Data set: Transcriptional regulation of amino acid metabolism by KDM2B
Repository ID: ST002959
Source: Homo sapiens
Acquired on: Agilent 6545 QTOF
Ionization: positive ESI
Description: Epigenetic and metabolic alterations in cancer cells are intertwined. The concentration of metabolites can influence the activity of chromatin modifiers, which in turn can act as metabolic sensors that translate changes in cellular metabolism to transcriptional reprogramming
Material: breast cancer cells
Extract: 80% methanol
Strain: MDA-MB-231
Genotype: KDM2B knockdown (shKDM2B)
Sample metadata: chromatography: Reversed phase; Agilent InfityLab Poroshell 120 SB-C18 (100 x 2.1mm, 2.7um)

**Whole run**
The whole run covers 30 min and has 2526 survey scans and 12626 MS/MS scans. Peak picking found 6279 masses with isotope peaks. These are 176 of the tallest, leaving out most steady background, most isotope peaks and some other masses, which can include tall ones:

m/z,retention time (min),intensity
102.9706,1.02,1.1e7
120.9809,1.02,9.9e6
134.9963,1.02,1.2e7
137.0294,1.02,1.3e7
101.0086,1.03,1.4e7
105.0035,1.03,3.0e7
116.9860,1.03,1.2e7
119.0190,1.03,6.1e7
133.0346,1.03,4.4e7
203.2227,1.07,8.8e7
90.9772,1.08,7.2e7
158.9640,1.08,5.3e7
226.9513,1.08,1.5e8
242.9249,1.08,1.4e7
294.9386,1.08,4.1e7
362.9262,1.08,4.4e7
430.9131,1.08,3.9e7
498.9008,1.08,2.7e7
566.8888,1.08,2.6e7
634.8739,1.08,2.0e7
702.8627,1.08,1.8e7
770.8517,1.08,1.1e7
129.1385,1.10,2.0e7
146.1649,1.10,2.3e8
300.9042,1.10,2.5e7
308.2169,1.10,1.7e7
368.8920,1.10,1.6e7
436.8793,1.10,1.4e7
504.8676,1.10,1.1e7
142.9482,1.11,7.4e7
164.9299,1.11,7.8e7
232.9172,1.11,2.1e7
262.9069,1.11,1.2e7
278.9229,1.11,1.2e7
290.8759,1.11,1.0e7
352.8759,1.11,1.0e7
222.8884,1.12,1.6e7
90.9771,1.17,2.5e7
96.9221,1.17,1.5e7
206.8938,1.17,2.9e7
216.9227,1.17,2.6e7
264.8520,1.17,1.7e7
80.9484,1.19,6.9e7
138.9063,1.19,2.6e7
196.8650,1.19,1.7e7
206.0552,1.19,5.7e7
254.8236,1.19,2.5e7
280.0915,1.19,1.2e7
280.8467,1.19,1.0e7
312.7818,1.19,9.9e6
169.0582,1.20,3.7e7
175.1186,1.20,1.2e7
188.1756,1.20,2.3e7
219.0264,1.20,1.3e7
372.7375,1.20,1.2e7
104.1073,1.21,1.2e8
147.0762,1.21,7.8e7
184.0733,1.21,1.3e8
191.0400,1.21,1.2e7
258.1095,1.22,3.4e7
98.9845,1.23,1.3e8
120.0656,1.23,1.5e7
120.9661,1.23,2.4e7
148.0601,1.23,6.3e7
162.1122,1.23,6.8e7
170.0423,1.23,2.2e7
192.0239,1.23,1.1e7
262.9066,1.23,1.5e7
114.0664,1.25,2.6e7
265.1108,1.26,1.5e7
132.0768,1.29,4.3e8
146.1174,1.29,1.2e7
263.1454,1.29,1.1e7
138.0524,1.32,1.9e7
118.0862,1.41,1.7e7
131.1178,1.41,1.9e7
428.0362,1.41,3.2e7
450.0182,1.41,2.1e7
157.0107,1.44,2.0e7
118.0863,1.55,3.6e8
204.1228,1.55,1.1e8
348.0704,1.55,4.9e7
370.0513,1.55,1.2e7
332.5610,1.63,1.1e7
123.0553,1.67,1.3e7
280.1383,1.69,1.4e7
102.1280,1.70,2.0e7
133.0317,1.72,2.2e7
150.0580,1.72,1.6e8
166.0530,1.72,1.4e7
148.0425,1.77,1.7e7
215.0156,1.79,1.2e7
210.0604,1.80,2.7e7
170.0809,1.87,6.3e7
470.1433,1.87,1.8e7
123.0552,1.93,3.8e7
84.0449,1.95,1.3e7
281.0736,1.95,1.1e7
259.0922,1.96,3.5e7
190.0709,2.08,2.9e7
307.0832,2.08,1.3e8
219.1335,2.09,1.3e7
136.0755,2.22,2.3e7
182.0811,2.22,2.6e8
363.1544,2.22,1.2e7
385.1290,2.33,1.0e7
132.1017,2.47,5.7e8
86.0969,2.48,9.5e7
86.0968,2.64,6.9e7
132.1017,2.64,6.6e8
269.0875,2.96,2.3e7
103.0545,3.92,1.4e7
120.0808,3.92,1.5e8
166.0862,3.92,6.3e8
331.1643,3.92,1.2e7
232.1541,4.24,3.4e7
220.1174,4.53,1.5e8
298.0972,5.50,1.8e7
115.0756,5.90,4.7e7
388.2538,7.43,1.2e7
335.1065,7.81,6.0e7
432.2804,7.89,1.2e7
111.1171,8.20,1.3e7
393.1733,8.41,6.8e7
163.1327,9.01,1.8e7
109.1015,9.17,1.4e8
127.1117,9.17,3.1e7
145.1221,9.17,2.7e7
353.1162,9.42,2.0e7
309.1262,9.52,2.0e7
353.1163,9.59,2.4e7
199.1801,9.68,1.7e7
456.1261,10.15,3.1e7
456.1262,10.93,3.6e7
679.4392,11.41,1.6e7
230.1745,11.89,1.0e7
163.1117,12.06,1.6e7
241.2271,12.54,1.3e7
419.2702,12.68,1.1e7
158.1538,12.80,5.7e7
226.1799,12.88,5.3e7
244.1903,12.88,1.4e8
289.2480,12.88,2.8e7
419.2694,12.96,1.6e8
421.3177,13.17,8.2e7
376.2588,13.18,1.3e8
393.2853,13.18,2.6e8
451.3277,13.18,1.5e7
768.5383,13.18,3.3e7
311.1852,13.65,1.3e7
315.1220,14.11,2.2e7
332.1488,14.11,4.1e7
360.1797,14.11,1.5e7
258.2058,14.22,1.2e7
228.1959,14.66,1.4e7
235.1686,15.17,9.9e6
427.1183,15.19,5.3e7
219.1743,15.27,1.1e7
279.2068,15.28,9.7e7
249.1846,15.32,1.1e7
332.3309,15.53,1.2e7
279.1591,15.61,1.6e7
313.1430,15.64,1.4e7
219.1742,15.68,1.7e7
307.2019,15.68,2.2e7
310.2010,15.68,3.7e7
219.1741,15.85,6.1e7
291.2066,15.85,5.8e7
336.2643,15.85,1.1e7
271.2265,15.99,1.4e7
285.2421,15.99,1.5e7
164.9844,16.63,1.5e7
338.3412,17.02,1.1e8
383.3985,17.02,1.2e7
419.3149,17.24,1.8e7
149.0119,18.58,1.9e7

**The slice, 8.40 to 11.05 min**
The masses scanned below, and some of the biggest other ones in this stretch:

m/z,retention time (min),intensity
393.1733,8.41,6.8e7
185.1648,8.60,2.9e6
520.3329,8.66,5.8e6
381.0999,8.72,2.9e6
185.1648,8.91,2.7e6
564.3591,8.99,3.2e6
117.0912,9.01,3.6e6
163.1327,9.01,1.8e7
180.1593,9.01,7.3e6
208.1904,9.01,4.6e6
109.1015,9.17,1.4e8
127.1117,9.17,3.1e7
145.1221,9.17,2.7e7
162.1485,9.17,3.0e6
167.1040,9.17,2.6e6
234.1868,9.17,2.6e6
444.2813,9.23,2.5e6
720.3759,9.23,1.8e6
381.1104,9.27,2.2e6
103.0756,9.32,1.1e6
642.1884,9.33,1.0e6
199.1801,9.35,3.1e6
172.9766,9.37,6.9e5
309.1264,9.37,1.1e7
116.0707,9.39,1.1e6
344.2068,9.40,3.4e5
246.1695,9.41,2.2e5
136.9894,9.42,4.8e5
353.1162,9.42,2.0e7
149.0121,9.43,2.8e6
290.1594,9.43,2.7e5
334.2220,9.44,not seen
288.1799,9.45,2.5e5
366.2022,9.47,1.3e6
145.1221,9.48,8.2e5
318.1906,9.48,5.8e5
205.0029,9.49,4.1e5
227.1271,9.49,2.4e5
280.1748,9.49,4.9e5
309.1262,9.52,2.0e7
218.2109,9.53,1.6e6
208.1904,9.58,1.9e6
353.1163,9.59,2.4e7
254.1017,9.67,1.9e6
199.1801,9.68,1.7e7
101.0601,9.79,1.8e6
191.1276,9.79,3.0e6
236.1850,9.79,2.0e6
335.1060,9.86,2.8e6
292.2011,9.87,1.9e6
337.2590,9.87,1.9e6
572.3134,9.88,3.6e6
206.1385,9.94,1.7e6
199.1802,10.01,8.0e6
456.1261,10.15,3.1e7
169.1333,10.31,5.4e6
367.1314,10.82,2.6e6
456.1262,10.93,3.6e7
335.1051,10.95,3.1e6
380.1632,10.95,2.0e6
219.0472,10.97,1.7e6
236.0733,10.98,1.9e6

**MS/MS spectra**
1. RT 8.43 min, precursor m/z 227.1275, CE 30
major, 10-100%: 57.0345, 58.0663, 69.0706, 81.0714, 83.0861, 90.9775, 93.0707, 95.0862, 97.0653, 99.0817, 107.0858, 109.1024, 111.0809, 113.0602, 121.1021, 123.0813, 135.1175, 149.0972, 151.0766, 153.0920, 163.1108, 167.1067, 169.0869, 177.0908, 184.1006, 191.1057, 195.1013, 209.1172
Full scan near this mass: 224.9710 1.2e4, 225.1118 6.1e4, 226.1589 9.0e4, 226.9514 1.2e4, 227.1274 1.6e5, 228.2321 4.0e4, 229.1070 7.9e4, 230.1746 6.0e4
Mass differences fit H2O to 209.1172, C2H4O2 to 167.1067, C5H8O4 to 95.0862, C6H10O4 to 81.0714. Fragments: 169.0869 C9H13O3+, 149.0972 C10H13O+, 123.0813 C8H11O+, 121.1021 C9H13+. Likely formula C12H18O4 ([M+H]+, ion C12H19O4+).

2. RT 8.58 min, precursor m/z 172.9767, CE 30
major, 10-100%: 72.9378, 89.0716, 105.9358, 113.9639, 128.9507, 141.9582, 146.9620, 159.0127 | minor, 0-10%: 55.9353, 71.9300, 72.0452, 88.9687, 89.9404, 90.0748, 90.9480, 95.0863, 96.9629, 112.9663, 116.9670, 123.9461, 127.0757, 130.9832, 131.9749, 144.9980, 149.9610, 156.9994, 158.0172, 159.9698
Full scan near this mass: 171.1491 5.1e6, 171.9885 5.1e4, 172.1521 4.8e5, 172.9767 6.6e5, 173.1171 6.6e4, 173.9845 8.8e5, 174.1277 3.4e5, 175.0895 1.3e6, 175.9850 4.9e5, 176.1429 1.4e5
Reads as inorganic or metal-containing ion.

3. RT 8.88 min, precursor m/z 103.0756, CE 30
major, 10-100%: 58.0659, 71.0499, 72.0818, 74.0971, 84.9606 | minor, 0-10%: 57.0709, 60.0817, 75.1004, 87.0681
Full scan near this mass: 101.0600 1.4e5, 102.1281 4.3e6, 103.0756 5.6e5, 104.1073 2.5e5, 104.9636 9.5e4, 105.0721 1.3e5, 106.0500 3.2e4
Mass differences fit CH4O to 71.0499. Peaks explained: 71.0499 C4H7O+, 57.0709 C4H9+. Best ion formula, uncertain: C5H11O2+.

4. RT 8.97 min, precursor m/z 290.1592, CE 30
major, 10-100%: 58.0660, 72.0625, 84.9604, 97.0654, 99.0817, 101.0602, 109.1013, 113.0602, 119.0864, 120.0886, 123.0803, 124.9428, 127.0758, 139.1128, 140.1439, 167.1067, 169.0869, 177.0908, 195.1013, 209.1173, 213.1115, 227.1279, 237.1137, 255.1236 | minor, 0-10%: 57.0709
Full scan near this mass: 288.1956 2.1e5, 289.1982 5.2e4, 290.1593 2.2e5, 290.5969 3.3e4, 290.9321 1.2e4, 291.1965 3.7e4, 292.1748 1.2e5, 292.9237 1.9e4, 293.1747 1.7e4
Peaks explained: 227.1279 C12H19O4+, 169.0869 C9H13O3+, 127.0758 C7H11O2+, 113.0602 C6H9O2+. Composition C13H24NO6+; not identified further.

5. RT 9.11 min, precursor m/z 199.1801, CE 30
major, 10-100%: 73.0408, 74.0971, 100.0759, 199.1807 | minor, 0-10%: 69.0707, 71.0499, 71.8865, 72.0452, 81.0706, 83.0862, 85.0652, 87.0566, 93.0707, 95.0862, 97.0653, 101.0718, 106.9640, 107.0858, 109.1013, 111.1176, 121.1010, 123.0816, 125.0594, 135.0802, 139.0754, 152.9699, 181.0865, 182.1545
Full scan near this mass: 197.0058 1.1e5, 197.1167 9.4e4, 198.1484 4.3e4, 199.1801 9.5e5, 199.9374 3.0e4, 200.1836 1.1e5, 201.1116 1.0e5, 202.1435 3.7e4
Assigned ions: 100.0759 C5H10NO+, 83.0862 C6H11+, 74.0971 C4H12N+, 73.0408 C2H5N2O+, 72.0452 C3H6NO+, 69.0707 C5H9+. Likely formula C11H22N2O ([M+H]+, ion C11H23N2O+).
Possible structures for C11H22N2O [M+H]+ (probability):
- 3-cyclohexyl-1,1-diethylurea, CCN(CC)C(=O)NC1CCCCC1: 10%
- something else: 90%

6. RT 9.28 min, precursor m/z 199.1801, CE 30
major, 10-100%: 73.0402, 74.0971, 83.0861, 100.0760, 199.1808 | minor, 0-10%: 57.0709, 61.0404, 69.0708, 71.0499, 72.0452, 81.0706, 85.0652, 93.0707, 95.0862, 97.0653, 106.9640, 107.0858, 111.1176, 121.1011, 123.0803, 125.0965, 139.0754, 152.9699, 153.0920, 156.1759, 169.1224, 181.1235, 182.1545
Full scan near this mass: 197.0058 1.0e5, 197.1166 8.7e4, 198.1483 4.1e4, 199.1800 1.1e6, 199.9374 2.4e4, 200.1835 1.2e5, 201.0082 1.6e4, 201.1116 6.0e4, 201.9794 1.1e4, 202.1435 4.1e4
Fragment formulas: 100.0760 C5H10NO+, 83.0861 C6H11+, 74.0971 C4H12N+, 73.0402 C2H5N2O+. Likely formula C11H22N2O ([M+H]+, ion C11H23N2O+).
Possible structures for C11H22N2O [M+H]+ (probability):
- 3-cyclohexyl-1,1-diethylurea, CCN(CC)C(=O)NC1CCCCC1: 10%
- something else: 90%

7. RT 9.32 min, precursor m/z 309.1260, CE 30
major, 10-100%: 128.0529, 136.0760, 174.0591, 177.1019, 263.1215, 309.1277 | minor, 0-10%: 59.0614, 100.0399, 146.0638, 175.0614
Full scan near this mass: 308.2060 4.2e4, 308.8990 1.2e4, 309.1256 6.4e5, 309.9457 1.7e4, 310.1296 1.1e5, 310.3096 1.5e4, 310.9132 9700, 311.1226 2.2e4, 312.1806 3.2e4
Assigned product ions: 263.1215 C14H19N2OS+, 174.0591 C7H12NO2S+, 136.0760 C8H10NO+, 128.0529 C6H10NS+. Composition C15H21N2O3S+; not identified further. Class: Carboxylic acids and derivatives.

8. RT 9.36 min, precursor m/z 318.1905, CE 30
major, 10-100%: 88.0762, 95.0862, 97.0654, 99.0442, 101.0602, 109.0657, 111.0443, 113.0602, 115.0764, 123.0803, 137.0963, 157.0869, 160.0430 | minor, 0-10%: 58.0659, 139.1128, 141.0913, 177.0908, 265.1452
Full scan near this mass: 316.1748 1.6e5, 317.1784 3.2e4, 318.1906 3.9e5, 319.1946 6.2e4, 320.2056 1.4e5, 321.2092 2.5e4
Composition C15H28NO6+; not identified further.

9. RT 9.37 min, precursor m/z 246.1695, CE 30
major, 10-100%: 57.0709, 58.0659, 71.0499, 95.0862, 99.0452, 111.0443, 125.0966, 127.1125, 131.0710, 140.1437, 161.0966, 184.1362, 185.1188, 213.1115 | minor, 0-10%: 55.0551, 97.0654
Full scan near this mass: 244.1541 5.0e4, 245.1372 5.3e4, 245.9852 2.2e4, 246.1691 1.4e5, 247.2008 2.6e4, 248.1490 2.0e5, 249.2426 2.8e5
Fragment formulas: 185.1188 C10H17O3+, 140.1437 C9H18N+, 58.0659 C3H8N+. Composition C12H24NO4+; not identified further.

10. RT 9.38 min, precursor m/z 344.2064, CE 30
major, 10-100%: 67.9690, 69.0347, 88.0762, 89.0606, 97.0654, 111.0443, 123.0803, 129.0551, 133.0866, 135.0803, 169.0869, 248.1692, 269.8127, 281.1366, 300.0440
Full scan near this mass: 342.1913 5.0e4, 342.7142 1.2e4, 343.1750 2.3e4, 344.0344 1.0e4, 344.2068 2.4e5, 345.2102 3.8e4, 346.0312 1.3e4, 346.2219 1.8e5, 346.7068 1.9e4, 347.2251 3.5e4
Assigned ions: 135.0803 C9H11O+, 89.0606 C4H9O2+. Likely formula C17H26O6 ([M+NH4]+, ion C17H30NO6+).

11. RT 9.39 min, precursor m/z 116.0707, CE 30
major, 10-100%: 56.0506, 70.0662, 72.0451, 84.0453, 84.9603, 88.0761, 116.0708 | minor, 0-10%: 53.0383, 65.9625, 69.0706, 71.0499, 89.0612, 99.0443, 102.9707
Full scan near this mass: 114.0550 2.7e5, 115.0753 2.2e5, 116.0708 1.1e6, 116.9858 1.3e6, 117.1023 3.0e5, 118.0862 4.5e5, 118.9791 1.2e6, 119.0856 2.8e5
Mass differences fit CO to 88.0761, CH4O to 84.0453, CH2O2 to 70.0662, C2H4O2 to 56.0506. Likely formula C5H9NO2 ([M+H]+, ion C5H10NO2+).

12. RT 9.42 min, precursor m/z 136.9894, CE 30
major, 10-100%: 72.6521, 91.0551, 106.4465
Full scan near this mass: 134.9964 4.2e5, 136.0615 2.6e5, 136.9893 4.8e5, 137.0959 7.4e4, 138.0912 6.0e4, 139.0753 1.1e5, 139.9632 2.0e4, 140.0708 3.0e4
Likely iron adduct ion: FeC2H9O3+. This scan alone may not settle the call.

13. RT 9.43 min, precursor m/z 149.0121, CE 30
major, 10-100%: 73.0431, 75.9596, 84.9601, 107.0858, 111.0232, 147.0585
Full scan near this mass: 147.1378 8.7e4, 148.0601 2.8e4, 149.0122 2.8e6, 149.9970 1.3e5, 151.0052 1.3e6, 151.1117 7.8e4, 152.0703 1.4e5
Reads as inorganic or metal-containing ion. This scan alone may not settle the call.

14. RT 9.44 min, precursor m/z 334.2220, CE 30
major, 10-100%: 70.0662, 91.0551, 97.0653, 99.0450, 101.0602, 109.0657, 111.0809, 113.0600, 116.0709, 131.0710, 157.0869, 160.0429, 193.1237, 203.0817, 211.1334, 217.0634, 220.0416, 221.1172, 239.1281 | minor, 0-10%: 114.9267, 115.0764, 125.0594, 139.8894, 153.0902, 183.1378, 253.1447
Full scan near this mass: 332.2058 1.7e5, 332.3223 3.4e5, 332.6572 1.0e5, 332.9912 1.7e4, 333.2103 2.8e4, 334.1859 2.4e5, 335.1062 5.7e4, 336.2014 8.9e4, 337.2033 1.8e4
Best ion formula, uncertain: C16H32NO6+. This spectrum alone may not be enough to confirm it.

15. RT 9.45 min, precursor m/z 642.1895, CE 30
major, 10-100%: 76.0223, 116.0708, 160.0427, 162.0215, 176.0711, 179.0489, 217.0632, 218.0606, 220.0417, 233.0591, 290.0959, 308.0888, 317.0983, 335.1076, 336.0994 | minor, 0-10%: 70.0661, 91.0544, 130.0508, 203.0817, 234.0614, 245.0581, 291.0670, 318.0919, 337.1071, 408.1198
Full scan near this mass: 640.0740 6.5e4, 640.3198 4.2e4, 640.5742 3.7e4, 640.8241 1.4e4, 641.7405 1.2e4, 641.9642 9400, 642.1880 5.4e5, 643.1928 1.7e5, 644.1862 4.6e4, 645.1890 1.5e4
Likely formula C26H35N5O10S2 ([M+H]+, ion C26H36N5O10S2+). Class: Carboxylic acids and derivatives.

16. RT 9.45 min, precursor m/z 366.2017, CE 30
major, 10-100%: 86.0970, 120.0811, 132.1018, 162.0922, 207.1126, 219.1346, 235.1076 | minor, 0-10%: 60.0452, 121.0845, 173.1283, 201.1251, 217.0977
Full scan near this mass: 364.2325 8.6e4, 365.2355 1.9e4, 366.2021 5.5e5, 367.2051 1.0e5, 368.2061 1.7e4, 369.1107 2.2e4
Peaks explained: 219.1346 C9H19N2O4+, 120.0811 C8H10N+. Likely formula C18H27N3O5 ([M+H]+, ion C18H28N3O5+). Class: Polypeptides.

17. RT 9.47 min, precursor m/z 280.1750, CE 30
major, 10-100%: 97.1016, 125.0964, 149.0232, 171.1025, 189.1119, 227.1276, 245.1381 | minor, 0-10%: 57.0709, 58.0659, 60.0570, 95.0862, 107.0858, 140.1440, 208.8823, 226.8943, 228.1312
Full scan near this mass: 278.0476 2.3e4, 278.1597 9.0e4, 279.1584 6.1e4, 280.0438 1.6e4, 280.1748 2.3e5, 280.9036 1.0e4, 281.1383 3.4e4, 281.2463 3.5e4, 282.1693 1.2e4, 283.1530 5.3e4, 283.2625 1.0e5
Mass differences fit C3H9NO2 to 189.1119. Assigned ions: 189.1119 C9H17O4+, 125.0964 C8H13O+. Likely formula C12H22O6 ([M+NH4]+, ion C12H26NO6+).

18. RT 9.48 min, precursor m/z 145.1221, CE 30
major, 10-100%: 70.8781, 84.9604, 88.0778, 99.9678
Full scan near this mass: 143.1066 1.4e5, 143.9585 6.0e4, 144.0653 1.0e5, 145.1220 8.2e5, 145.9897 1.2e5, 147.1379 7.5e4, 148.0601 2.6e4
Likely formula C8H16O2 ([M+H]+, ion C8H17O2+). Much of the strong signal is not assigned to this ion.

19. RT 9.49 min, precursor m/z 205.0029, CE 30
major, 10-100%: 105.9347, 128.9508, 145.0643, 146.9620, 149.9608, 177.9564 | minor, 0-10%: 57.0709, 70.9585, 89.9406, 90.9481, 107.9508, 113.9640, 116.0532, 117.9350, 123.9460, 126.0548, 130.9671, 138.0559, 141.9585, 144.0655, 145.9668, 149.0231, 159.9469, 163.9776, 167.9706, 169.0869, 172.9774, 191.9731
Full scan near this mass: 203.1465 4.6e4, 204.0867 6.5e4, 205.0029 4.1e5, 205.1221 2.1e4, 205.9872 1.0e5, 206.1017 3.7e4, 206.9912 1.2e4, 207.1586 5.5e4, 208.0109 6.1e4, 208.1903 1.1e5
Reads as inorganic or metal-containing ion.

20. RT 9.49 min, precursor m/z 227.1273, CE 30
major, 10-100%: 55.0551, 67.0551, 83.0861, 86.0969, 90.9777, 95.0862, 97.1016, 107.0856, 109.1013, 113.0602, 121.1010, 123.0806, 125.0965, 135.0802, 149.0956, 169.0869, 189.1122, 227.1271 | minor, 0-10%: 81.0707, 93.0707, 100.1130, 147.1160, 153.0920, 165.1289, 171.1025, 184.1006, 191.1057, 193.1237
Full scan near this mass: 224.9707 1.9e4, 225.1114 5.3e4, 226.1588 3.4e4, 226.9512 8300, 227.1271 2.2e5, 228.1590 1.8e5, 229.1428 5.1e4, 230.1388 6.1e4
Mass differences fit C5H8O4 to 95.0862, C6H10O4 to 81.0707. Low-mass fragments fit 125.0965 C8H13O+, 123.0806 C8H11O+, 109.1013 C8H13+, 107.0856 C8H11+, 97.1016 C7H13+.

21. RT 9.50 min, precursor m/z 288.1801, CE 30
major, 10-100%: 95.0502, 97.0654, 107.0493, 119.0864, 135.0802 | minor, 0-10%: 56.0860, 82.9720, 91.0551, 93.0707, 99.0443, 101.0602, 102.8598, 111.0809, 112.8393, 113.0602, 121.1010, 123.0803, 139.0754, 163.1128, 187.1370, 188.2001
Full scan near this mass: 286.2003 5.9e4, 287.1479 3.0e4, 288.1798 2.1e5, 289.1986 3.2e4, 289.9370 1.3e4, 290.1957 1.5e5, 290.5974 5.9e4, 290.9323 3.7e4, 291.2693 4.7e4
Fragment formulas: 135.0802 C9H11O+, 119.0864 C9H11+, 107.0493 C7H7O+, 95.0502 C6H7O+. Likely formula C14H22O5 ([M+NH4]+, ion C14H26NO5+).

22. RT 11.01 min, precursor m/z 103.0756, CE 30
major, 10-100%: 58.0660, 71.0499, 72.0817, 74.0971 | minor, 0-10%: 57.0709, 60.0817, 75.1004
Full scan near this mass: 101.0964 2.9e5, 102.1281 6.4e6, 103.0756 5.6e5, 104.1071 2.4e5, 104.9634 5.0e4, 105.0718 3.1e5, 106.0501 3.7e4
Mass differences fit CH4O to 71.0499. Assigned ions: 71.0499 C4H7O+, 57.0709 C4H9+. Best ion formula, uncertain: C5H11O2+.

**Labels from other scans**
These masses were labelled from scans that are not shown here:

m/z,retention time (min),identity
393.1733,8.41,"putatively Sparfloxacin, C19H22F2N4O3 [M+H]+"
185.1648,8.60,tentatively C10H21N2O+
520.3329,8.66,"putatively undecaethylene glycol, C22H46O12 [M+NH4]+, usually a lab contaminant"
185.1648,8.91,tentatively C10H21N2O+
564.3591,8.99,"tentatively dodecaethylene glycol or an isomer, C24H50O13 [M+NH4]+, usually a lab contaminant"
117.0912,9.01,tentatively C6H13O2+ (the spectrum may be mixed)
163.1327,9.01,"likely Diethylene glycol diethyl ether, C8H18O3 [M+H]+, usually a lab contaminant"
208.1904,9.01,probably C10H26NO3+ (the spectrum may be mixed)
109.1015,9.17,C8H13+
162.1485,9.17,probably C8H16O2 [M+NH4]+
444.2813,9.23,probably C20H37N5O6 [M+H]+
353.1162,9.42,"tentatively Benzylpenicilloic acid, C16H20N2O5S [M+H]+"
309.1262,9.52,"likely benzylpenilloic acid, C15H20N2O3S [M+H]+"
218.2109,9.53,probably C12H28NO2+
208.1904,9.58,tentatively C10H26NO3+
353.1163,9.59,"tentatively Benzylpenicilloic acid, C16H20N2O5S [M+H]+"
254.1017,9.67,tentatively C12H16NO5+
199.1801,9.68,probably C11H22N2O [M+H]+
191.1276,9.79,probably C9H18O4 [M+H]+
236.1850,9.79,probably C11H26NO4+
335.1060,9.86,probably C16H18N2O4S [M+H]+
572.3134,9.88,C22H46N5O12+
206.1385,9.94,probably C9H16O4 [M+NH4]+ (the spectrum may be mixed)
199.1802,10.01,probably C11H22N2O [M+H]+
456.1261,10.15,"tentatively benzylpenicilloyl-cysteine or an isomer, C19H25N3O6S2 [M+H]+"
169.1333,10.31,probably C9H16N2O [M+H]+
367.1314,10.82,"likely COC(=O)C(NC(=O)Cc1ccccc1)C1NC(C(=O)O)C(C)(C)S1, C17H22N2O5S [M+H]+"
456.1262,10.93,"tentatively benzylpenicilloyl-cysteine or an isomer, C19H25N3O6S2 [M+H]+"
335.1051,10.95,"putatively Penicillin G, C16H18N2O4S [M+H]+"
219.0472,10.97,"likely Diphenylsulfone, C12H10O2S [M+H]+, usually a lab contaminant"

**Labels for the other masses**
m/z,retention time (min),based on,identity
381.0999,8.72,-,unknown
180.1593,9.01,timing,"probably [M+NH4]+ of the molecule that gives 163.1327 (likely Diethylene glycol diethyl ether), usually a lab contaminant"
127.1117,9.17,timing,probably [M+H-H2O]+ of the molecule that gives 162.1485 (C8H16O2)
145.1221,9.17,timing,probably [M+H]+ of the molecule that gives 162.1485 (C8H16O2)
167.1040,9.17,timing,probably [M+Na]+ of the molecule that gives 162.1485 (C8H16O2)
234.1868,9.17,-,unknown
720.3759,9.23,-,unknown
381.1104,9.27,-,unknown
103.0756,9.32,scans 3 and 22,tentatively C5H11O2+
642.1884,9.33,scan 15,probably C26H35N5O10S2 [M+H]+
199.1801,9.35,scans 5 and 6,probably C11H22N2O [M+H]+
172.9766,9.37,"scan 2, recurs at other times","probably an inorganic or metal-containing ion (perhaps background, or a peak's tail)"
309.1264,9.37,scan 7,C15H21N2O3S+
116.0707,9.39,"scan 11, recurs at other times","probably C5H9NO2 [M+H]+ (perhaps background, or a peak's tail)"
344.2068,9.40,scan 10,probably C17H26O6 [M+NH4]+
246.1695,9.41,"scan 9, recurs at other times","C12H24NO4+ (perhaps background, or a peak's tail)"
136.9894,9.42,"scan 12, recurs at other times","probably an iron adduct ion (perhaps background, or a peak's tail)"
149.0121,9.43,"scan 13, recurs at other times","probably an inorganic or metal-containing ion (perhaps background, or a peak's tail)"
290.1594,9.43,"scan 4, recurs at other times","C13H24NO6+ (perhaps background, or a peak's tail)"
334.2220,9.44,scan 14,"tentatively C16H32NO6+ (not in the survey scan, so doubtful)"
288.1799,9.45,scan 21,probably C14H22O5 [M+NH4]+
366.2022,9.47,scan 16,probably C18H27N3O5 [M+H]+
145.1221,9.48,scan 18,probably C8H16O2 [M+H]+ (the spectrum may be mixed)
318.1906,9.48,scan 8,C15H28NO6+
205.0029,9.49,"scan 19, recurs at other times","probably an inorganic or metal-containing ion (perhaps background, or a peak's tail)"
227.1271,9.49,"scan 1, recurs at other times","probably C12H18O4 [M+H]+ (perhaps background, or a peak's tail)"
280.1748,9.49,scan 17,probably C12H22O6 [M+NH4]+
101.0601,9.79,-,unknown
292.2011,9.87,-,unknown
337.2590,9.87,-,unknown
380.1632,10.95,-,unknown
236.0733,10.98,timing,"probably [M+NH4]+ of the molecule that gives 219.0472 (likely Diphenylsulfone), usually a lab contaminant"

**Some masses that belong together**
- At 9.01 min, 2 masses probably come from one molecule, likely Diethylene glycol diethyl ether (C8H18O3), usually a lab contaminant: 163.1327 [M+H]+ and 180.1593 [M+NH4]+.
- At 9.17 min, 4 masses probably come from one molecule, C8H16O2: 162.1485 [M+NH4]+, 145.1221 [M+H]+, 167.1040 [M+Na]+ and 127.1117 [M+H-H2O]+.
- At 10.97 min, 2 masses probably come from one molecule, likely Diphenylsulfone (C12H10O2S), usually a lab contaminant: 219.0472 [M+H]+ and 236.0733 [M+NH4]+.